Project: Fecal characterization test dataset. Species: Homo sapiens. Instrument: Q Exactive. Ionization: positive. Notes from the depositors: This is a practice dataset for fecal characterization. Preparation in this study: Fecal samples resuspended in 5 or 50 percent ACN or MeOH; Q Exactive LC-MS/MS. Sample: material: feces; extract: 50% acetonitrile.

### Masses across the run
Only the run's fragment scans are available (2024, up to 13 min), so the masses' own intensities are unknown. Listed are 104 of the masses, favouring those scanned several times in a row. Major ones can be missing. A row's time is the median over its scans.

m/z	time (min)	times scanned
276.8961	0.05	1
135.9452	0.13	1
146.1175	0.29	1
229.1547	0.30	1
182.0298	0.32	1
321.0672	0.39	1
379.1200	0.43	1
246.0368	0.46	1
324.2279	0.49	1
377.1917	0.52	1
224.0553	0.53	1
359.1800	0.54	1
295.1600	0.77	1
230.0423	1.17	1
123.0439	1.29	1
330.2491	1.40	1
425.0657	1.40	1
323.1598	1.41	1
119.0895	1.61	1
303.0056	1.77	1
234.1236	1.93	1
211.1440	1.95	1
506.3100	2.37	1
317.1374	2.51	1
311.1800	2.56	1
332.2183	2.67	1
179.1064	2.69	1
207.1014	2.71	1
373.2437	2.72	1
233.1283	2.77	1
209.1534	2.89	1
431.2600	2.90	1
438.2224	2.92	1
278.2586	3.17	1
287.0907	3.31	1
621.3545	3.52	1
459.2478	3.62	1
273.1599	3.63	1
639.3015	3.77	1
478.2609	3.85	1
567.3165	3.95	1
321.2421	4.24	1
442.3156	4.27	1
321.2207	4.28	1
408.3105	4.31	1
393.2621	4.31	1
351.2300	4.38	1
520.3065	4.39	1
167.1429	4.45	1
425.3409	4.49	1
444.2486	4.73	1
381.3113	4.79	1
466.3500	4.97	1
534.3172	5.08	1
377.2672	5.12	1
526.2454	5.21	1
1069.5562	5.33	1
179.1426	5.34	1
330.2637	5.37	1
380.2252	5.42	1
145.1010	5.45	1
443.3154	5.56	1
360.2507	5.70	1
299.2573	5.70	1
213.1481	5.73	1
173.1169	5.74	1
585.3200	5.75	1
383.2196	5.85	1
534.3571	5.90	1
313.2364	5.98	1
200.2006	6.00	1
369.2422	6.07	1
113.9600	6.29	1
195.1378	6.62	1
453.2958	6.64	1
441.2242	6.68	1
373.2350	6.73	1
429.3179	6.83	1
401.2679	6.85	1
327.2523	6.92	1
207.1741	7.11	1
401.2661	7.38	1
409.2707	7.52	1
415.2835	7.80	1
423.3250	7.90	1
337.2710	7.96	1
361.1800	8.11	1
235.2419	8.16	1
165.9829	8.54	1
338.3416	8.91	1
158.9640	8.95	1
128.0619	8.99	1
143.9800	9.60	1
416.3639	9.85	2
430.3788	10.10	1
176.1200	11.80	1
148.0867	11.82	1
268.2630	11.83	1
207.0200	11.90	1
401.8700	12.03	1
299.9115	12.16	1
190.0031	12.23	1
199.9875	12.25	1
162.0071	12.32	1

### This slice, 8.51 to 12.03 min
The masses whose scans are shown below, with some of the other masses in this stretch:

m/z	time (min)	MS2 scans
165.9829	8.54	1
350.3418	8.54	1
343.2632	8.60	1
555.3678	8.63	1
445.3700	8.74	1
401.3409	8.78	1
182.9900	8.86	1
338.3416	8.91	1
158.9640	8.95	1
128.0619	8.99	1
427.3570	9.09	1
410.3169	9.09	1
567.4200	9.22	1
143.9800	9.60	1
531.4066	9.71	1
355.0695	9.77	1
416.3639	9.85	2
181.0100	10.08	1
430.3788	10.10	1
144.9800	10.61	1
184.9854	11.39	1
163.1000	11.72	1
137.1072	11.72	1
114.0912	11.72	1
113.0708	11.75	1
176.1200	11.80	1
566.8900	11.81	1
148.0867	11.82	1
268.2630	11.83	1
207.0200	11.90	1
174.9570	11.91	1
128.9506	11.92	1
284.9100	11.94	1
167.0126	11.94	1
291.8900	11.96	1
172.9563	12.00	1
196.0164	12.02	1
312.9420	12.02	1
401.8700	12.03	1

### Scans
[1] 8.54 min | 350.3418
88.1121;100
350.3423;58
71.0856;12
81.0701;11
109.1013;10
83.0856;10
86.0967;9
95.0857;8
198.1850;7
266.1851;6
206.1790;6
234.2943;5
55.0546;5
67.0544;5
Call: [M+H]+ of C23H43NO. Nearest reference: *NCCCCC with * = one 18:2 acyl chain; the fit is partial.
Peak formulas, by exact mass:
55.0546 C4H7+
67.0544 C5H7+
71.0856 C5H11+
81.0701 C6H9+
83.0856 C6H11+
86.0967 C5H12N+
88.1121 C5H14N+
95.0857 C7H11+
109.1013 C8H13+
198.1850 C12H24NO+
350.3423 precursor

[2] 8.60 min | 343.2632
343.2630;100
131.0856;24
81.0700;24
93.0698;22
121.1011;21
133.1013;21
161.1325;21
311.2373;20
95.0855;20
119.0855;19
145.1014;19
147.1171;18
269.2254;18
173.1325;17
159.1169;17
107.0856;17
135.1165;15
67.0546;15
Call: The ion is C23H35O2+. Likely class: Fatty Acyls.
Peak formulas, by exact mass:
67.0546 C5H7+
81.0700 C6H9+
93.0698 C7H9+
95.0855 C7H11+
107.0856 C8H11+
119.0855 C9H11+
121.1011 C9H13+
131.0856 C10H11+
133.1013 C10H13+
135.1165 C10H15+
145.1014 C11H13+
147.1171 C11H15+
159.1169 C12H15+
161.1325 C12H17+
173.1325 C13H17+
269.2254 C20H29+ (loss of C3H6O2)
311.2373 C22H31O+ (loss of CH4O)
343.2630 precursor

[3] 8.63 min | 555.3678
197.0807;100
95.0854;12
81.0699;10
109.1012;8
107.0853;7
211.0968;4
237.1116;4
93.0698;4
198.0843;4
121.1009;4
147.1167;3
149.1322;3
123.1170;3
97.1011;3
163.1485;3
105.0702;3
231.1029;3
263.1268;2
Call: The ion is C34H51O6+.
Peak formulas, by exact mass:
81.0699 C6H9+
95.0854 C7H11+
107.0853 C8H11+
109.1012 C8H13+
197.0807 C10H13O4+
211.0968 C11H15O4+
237.1116 C13H17O4+

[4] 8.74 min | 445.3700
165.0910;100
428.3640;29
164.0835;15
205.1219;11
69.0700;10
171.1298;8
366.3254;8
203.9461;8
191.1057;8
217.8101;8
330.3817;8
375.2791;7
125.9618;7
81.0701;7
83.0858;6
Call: Small ions: 83.0858 C6H11+, 81.0701 C6H9+, 69.0700 C5H9+. Ranked ion formulas (unconfirmed): C26H53O3S+ 0.14.

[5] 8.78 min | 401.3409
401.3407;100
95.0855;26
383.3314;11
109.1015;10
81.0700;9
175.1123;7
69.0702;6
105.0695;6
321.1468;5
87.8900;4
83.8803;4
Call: The ion is C27H45O2+. Likely class: Steroids and steroid derivatives.
Peak formulas, by exact mass:
69.0702 C5H9+
81.0700 C6H9+
95.0855 C7H11+
105.0695 C8H9+
109.1015 C8H13+
175.1123 C12H15O+
383.3314 C27H43O+ (loss of H2O)
401.3407 precursor

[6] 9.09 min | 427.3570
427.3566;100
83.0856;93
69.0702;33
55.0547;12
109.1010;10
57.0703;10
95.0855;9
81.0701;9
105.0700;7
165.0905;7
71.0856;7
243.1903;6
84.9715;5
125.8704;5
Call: The ion is C29H47O2+. Likely class: Steroids and steroid derivatives.
Peak formulas, by exact mass:
55.0547 C4H7+
57.0703 C4H9+
69.0702 C5H9+
71.0856 C5H11+
81.0701 C6H9+
83.0856 C6H11+
95.0855 C7H11+
105.0700 C8H9+
109.1010 C8H13+
165.0905 C10H13O2+
427.3566 precursor

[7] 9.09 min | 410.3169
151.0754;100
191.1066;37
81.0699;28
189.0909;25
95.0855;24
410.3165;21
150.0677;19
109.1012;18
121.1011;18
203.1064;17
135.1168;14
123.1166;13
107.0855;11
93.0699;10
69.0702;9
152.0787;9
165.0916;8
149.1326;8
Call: The ion is best explained as C28H42O2+.
Peak formulas, by exact mass:
69.0702 C5H9+
81.0699 C6H9+
93.0699 C7H9+
95.0855 C7H11+
107.0855 C8H11+
109.1012 C8H13+
121.1011 C9H13+
123.1166 C9H15+
135.1168 C10H15+
149.1326 C11H17+
150.0677 C9H10O2+•
151.0754 C9H11O2+
165.0916 C10H13O2+
189.0909 C12H13O2+
191.1066 C12H15O2+
203.1064 C13H15O2+
410.3165 precursor

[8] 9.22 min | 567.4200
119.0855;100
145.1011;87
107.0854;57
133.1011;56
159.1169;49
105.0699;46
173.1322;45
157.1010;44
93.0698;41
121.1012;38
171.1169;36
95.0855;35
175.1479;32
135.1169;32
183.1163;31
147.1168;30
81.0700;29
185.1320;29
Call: Ion C40H55O2+, likely [M+H]+ of C40H54O2; structure open. Likely class: Prenol lipids.
Peak formulas, by exact mass:
81.0700 C6H9+
93.0698 C7H9+
95.0855 C7H11+
105.0699 C8H9+
107.0854 C8H11+
119.0855 C9H11+
121.1012 C9H13+
133.1011 C10H13+
135.1169 C10H15+
145.1011 C11H13+
147.1168 C11H15+
157.1010 C12H13+
159.1169 C12H15+
171.1169 C13H15+
173.1322 C13H17+
175.1479 C13H19+
183.1163 C14H15+
185.1320 C14H17+
Structure candidates for C40H54O2 [M+H]+, most likely first:
Diatoxanthin, CC(C#CC1=C(C)CC(O)CC1(C)C)=CC=CC(C)=CC=CC=C(C)C=CC=C(C)C=CC1=C(C)CC(O)CC1(C)C 0.11
other 0.89

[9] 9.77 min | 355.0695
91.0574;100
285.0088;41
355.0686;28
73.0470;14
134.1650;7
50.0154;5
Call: Reads as siloxane background ion.

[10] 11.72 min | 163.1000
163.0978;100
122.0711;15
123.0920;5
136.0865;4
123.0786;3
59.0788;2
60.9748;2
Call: The ion is C8H11N4+.
Peak formulas, by exact mass:
122.0711 C6H8N3+ (loss of C2H3N)
123.0786 C6H9N3+•
123.0920 C7H11N2+ (loss of CN2)
136.0865 C7H10N3+ (loss of HCN)
163.0978 precursor

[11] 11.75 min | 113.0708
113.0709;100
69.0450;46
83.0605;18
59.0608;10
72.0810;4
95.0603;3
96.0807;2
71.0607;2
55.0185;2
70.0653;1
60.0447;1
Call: The ion is C5H9N2O+. Likely class: Azoles.
Peak formulas, by exact mass:
59.0608 C2H7N2+ (loss of C3H2O)
69.0450 C3H5N2+ (loss of C2H4O)
83.0605 C4H7N2+ (loss of CH2O)
95.0603 C5H7N2+ (loss of H2O)
113.0709 precursor

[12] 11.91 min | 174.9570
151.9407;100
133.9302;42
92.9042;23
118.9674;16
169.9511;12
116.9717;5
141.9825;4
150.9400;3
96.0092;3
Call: Reads as inorganic or metal-containing ion.

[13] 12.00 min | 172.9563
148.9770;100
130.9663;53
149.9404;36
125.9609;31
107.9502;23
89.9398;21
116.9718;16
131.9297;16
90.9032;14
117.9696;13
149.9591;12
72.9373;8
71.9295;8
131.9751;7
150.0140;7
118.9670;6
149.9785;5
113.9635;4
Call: Reads as inorganic or metal-containing ion.

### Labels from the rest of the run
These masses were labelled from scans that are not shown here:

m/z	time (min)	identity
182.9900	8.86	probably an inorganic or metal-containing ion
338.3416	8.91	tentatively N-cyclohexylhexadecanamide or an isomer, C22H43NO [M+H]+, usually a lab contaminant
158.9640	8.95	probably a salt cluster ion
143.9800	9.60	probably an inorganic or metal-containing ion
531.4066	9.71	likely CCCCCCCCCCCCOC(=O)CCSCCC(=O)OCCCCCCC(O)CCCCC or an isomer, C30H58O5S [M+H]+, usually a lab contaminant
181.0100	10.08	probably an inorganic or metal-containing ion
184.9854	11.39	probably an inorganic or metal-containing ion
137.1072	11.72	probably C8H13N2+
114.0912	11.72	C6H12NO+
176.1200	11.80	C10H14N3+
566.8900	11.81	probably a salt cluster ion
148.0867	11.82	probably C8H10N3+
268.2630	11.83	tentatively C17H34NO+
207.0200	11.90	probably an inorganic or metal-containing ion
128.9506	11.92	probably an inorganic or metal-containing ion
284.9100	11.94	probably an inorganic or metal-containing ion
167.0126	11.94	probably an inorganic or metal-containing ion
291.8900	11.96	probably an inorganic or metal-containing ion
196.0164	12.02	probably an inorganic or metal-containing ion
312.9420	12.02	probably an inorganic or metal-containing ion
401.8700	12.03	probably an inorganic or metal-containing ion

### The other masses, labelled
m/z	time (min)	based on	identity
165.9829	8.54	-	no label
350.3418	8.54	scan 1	probably C23H43NO [M+H]+
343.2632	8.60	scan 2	C23H35O2+
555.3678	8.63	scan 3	C34H51O6+
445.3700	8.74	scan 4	no label
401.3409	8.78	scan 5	C27H45O2+
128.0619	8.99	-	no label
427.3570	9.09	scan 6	C29H47O2+
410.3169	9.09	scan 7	C28H42O2+
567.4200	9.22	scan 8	probably C40H54O2 [M+H]+
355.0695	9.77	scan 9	probably a siloxane background ion
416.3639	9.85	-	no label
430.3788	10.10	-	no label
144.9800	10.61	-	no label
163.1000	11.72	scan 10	C8H11N4+
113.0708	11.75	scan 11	C5H9N2O+
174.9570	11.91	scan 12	probably an inorganic or metal-containing ion
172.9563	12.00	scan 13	probably an inorganic or metal-containing ion